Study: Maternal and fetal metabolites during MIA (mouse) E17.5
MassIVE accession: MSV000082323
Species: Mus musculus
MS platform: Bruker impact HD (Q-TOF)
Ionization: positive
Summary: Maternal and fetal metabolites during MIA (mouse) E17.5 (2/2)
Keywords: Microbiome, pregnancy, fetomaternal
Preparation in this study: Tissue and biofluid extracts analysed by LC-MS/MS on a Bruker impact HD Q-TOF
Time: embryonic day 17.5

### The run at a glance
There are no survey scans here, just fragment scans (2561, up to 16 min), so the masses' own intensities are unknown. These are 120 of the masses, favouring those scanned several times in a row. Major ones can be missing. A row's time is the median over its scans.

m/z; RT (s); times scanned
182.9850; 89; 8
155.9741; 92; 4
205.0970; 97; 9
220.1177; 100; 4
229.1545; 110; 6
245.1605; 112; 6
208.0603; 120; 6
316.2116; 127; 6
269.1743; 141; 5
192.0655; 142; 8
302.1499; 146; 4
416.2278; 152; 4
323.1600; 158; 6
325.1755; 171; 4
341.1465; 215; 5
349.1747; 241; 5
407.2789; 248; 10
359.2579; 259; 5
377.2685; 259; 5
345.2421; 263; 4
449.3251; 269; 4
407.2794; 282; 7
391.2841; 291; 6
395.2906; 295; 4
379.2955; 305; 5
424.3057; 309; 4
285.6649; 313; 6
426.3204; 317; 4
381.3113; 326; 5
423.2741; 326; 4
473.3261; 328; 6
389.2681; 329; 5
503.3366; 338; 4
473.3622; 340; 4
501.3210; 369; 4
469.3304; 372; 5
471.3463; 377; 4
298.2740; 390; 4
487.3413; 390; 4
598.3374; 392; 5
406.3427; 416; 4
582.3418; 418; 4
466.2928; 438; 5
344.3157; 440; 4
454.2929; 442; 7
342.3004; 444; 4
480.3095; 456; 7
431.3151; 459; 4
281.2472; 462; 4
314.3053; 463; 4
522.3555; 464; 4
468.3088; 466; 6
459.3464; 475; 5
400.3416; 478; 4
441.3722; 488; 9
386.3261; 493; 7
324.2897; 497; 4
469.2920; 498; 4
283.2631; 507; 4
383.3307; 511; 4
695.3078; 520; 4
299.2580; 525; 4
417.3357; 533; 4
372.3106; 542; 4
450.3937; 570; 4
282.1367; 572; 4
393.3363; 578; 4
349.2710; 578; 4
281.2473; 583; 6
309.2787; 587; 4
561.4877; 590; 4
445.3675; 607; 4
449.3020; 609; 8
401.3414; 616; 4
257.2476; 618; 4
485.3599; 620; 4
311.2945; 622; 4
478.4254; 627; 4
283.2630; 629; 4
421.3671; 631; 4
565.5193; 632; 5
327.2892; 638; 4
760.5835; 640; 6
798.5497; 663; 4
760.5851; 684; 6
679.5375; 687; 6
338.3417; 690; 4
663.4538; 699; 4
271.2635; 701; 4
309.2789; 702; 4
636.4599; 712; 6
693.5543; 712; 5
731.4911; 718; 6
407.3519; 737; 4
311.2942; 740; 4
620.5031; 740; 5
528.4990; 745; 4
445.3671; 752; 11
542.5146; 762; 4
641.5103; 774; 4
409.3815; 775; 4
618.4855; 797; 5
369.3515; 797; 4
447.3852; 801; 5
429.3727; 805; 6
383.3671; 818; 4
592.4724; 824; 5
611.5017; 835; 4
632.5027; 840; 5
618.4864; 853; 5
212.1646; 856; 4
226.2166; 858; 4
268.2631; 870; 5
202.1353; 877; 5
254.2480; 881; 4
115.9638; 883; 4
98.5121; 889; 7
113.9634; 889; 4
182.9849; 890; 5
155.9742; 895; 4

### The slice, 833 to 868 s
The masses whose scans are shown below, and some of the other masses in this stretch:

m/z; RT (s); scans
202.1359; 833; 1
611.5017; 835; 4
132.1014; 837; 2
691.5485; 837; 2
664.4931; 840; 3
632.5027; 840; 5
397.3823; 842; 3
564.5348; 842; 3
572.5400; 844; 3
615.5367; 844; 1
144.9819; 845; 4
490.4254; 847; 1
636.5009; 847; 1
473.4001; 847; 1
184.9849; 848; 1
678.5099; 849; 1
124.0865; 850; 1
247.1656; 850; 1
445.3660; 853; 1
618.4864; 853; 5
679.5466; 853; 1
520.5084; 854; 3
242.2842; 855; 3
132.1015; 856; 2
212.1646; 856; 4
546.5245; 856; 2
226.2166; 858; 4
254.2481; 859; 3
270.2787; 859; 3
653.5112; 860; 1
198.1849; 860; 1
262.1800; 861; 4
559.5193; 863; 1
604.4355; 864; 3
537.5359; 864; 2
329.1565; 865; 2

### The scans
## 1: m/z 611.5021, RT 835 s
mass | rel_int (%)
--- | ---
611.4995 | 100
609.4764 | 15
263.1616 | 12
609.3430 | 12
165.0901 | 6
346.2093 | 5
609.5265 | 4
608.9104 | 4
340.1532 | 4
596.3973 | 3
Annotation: Unassigned.

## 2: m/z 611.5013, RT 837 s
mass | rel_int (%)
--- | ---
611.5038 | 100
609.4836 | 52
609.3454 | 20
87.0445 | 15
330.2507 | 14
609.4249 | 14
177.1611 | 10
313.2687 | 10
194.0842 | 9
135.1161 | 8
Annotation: Ion formula probably C38H68NaO4+.

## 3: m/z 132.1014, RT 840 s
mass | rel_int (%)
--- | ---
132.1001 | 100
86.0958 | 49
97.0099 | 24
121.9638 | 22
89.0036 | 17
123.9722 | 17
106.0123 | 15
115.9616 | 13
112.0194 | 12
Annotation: Losses from the precursor: CH2O2 to 86.0958. Fragments with one fitting formula: 86.0958 C5H12N+.

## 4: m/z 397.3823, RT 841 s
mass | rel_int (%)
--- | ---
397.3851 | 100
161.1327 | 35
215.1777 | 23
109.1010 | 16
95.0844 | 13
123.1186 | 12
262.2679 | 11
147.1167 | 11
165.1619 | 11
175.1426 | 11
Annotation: Fragments with one fitting formula: 161.1327 C12H17+, 147.1167 C11H15+, 109.1010 C8H13+.

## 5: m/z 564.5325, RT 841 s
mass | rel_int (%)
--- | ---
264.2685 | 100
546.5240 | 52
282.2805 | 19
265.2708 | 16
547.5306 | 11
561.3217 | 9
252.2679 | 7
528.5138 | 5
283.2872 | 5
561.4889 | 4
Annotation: Level 3: Cer 18:1;O2/18:1 | C36H69NO3 | [M+H]+.

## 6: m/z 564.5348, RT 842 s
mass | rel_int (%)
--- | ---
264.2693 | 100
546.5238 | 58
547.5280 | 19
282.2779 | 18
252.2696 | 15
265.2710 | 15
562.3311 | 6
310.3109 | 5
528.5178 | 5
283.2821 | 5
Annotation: Level 3: Cer 18:1;O2/18:1 | C36H69NO3 | [M+H]+.

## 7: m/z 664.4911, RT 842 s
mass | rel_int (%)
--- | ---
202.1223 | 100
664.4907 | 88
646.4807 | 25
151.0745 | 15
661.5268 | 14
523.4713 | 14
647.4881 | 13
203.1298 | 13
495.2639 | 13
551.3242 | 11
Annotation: Losses from the precursor: H2O to 646.4807, C2H8NO4P to 523.4713. Ion formula probably C35H71NO8P+. Likely class: Glycerophospholipids.

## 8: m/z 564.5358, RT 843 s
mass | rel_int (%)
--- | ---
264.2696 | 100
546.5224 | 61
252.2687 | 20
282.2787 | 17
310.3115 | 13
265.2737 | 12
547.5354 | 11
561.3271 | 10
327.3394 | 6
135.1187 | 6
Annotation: Cer 18:1;O2/18:1, C36H69NO3, [M+H]+; ceramide by its class-specific fragments.

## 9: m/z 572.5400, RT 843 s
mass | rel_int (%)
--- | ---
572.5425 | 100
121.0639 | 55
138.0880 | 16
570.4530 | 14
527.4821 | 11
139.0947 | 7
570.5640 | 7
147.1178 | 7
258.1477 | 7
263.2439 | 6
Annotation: Ion formula C38H70NO2+; adduct and structure open. Likely class: Phenols.

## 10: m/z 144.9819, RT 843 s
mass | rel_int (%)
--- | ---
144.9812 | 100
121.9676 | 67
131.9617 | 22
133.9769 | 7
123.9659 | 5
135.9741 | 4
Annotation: Likely inorganic or metal-containing ion.

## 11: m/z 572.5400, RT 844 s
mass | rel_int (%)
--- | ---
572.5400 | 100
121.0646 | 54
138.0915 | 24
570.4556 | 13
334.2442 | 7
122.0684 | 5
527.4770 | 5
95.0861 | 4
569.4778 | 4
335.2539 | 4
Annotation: [M+H]+ of C38H69NO2; probably N-[2-(4-hydroxyphenyl)ethyl]triacontanamide, CCCCCCCCCCCCCCCCCCCCCCCCCCCCCC(=O)NCCc1ccc(O)cc1 or a near isomer. Likely class: Phenols.

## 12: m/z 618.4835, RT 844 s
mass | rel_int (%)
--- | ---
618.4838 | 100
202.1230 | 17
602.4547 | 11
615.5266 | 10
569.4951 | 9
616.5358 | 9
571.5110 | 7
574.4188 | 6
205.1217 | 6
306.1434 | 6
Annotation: Not annotated.

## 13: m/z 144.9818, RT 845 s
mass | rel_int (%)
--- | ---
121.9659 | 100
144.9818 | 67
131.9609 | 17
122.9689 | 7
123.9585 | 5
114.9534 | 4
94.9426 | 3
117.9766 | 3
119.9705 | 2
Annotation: Likely inorganic or metal-containing ion.

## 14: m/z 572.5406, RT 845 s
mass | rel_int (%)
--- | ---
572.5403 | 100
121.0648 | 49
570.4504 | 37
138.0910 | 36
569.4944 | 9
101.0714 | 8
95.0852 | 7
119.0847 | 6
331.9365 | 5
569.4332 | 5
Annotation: [M+H]+ of C38H69NO2; a weak lead is N-[2-(4-hydroxyphenyl)ethyl]triacontanamide, CCCCCCCCCCCCCCCCCCCCCCCCCCCCCC(=O)NCCc1ccc(O)cc1 or something close to it. Likely class: Phenols.

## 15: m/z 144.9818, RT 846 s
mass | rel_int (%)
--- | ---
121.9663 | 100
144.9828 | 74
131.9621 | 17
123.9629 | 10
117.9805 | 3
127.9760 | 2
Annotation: Likely inorganic or metal-containing ion.

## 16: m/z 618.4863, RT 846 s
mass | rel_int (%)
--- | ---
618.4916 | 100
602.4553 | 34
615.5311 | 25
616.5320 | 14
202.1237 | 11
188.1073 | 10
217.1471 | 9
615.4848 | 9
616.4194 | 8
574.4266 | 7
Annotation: No annotation.

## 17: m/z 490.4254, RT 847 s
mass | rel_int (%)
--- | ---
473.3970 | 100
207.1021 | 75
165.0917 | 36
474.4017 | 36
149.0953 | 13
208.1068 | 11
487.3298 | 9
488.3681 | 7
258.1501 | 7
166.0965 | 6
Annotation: [M+NH4]+ of C31H52O3; a weak lead is alpha-TOCHOPHERYL ACETATE, CC(=O)Oc1c(C)c(C)c2c(c1C)CCC(C)(CCCC(C)CCCC(C)CCCC(C)C)O2 or something close to it. Another ion of the same compound would help confirm this.

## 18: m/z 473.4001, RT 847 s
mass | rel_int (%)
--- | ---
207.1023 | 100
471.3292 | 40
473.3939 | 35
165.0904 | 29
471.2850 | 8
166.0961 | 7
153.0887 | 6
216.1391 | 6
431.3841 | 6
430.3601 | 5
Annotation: Appears at about the same time as scan 17, and together they fit one molecule, C31H52O3, as [M+NH4]+ there and [M+H]+ here. [M+H]+ of C31H52O3; a weak lead is alpha-TOCHOPHERYL ACETATE, CC(=O)Oc1c(C)c(C)c2c(c1C)CCC(C)(CCCC(C)CCCC(C)CCCC(C)C)O2 or something close to it. Likely class: Prenol lipids.

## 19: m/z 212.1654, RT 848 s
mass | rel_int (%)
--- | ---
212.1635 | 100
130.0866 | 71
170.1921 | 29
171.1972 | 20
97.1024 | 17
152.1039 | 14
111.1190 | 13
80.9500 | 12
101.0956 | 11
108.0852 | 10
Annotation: Fragments with one fitting formula: 130.0866 C6H12NO2+, 101.0956 C6H13O+.

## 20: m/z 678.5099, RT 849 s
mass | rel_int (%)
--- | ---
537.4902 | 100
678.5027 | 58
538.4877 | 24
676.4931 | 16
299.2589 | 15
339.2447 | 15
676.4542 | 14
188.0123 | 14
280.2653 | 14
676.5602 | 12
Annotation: Losses from the precursor: C2H8NO4P to 537.4902.

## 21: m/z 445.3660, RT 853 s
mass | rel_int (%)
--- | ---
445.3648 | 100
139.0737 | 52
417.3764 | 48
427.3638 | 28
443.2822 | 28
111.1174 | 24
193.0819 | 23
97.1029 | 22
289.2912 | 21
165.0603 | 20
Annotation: No confident match or formula.

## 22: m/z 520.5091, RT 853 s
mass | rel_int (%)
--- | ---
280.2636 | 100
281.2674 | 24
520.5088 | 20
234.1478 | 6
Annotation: Ion formula probably C34H66NO2+. Another ion of the same compound would help confirm this.

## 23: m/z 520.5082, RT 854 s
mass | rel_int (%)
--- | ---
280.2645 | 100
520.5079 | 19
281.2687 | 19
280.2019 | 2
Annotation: Ion formula probably C34H66NO2+. Another ion of the same compound would help confirm this.

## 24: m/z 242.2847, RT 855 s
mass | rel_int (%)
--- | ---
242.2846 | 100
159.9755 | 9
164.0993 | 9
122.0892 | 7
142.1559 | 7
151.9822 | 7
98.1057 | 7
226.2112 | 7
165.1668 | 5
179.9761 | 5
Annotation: Ion formula probably C16H36N+. This scan alone may not settle the call.

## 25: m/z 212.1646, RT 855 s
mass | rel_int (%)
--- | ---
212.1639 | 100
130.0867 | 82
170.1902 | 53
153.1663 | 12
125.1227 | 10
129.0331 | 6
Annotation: Ion C12H22NO2+, likely [M+H]+ of C12H21NO2; structure open. This scan alone may not settle the call.
Structure candidates for C12H21NO2 [M+H]+, most likely first: 1-(cyclohexylamino)cyclopentane-1-carboxylic acid, O=C(O)C1(NC2CCCCC2)CCCC1 45%; cyclohexyl piperidine-2-carboxylate, O=C(OC1CCCCC1)C1CCCCN1 4%; something else 51%

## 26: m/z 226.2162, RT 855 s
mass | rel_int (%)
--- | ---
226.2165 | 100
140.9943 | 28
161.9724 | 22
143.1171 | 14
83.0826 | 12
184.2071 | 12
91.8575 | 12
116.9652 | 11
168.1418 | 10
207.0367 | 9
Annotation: Ion formula probably C14H28NO+. The call may need more than this one scan.

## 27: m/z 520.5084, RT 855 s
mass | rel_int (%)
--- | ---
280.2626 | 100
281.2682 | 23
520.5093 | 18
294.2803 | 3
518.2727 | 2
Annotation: Ion formula probably C34H66NO2+.

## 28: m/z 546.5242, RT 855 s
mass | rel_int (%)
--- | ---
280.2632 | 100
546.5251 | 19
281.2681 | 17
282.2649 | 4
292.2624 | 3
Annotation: Ranked ion formulas (unconfirmed): C36H68NO2+, score 0.55.

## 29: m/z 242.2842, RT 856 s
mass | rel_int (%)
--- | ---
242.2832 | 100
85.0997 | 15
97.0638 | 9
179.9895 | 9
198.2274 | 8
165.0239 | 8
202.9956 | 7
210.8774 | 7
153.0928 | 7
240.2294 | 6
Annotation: Ion formula probably C16H36N+.

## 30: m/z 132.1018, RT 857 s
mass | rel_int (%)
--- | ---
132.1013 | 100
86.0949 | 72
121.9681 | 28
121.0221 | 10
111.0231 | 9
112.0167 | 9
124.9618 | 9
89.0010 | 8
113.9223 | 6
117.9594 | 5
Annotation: Ion formula C6H14NO2+; adduct and structure open. This scan alone may not settle the call.

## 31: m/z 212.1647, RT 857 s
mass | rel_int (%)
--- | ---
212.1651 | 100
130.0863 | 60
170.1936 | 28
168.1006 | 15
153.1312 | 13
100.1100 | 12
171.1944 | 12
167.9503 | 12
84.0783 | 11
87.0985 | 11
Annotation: Ion C12H22NO2+, likely [M+H]+ of C12H21NO2; structure open.

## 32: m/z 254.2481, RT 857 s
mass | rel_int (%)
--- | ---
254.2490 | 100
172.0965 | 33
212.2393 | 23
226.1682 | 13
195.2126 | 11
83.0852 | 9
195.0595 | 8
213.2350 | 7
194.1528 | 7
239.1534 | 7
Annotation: Ion formula probably C16H32NO+. This scan alone may not settle the call.

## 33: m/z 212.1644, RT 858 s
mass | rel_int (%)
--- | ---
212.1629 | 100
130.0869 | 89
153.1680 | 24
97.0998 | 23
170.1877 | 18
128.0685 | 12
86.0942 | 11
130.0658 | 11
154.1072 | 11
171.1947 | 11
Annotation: Ion formula C12H22NO2+; adduct and structure open. This scan alone may not settle the call.

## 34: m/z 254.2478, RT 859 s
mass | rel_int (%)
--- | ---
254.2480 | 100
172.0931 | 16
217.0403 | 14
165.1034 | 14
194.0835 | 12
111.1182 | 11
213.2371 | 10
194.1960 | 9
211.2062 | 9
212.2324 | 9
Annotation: Ion formula probably C16H32NO+. This scan alone may not settle the call.

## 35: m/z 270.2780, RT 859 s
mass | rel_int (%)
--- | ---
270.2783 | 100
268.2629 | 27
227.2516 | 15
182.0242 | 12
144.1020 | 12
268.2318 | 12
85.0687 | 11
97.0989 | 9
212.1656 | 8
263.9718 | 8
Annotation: Ion formula probably C17H36NO+. This scan alone may not settle the call.

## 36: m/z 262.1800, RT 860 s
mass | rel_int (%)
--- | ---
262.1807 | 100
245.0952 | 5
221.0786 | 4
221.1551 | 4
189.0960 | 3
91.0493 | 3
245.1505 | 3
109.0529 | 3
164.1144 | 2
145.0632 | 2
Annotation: Ion formula probably C16H24NO2+.

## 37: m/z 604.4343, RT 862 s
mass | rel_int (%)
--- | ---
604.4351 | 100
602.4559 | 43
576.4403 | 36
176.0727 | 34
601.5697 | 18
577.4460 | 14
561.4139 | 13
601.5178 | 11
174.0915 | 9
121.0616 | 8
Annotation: Losses from the precursor: CO to 576.4403.

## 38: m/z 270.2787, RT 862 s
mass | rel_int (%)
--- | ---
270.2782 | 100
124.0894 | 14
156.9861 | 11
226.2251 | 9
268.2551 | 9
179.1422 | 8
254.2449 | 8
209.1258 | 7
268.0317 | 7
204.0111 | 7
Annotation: Ion formula probably C17H36NO+. This scan alone may not settle the call.

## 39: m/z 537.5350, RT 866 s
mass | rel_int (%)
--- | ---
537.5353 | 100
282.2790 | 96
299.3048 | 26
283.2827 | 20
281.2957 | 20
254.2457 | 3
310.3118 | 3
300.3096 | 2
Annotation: [M+H]+ of C34H68N2O2; a weak lead is N-[2-(hexadecanoylamino)ethyl]hexadecanamide, CCCCCCCCCCCCCCCC(=O)NCCNC(=O)CCCCCCCCCCCCCCC or something close to it. Likely class: Fatty Acyls.
Structure candidates for C34H68N2O2 [M+H]+, most likely first: N-[2-(hexadecanoylamino)ethyl]hexadecanamide, CCCCCCCCCCCCCCCC(=O)NCCNC(=O)CCCCCCCCCCCCCCC 40%; something else 60%

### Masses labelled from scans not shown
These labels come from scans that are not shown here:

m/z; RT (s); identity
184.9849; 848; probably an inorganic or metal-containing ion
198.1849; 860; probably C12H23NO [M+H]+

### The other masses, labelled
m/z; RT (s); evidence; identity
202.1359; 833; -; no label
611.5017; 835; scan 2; tentatively C38H68NaO4+
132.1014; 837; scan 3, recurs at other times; no label (perhaps background, or a peak's tail)
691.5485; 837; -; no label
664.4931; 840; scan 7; tentatively C35H71NO8P+
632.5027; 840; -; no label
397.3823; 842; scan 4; no label
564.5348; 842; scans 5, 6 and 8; Cer 18:1;O2/18:1, C36H69NO3 [M+H]+
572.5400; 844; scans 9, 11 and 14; likely N-[2-(4-hydroxyphenyl)ethyl]triacontanamide or an isomer, C38H69NO2 [M+H]+
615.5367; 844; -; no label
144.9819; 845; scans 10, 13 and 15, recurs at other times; probably an inorganic or metal-containing ion (perhaps background, or a peak's tail)
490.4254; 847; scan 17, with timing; probably [M+NH4]+ of the molecule that gives 473.4001 (tentatively alpha-TOCHOPHERYL ACETATE or an isomer)
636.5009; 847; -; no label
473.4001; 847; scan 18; tentatively alpha-TOCHOPHERYL ACETATE or an isomer, C31H52O3 [M+H]+
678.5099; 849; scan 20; no label
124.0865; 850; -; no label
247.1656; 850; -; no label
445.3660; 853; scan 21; no label
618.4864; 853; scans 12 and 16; no label
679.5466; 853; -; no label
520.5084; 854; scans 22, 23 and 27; tentatively C34H66NO2+
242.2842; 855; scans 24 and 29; tentatively C16H36N+
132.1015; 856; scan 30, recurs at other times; probably C6H14NO2+ (perhaps background, or a peak's tail)
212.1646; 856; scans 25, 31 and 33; probably C12H21NO2 [M+H]+
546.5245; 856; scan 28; no label
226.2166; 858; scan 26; tentatively C14H28NO+
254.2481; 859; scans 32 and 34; tentatively C16H32NO+
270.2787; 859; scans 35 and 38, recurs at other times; tentatively C17H36NO+ (perhaps background, or a peak's tail)
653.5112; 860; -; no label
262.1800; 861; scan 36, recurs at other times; tentatively C16H24NO2+ (perhaps background, or a peak's tail)
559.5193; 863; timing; probably [M+Na]+ of the molecule that gives 537.5359 (tentatively N-[2-(hexadecanoylamino)ethyl]hexadecanamide or an isomer), usually a lab contaminant
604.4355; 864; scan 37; no label
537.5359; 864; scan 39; tentatively N-[2-(hexadecanoylamino)ethyl]hexadecanamide or an isomer, C34H68N2O2 [M+H]+, usually a lab contaminant
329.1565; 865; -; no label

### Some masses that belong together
- At 847 s, 2 masses probably come from one molecule, tentatively alpha-TOCHOPHERYL ACETATE or an isomer (C31H52O3): 473.4001 [M+H]+ and 490.4254 [M+NH4]+.
- At 864 s, 2 masses probably come from one molecule, tentatively N-[2-(hexadecanoylamino)ethyl]hexadecanamide or an isomer (C34H68N2O2), usually a lab contaminant: 537.5359 [M+H]+ and 559.5193 [M+Na]+.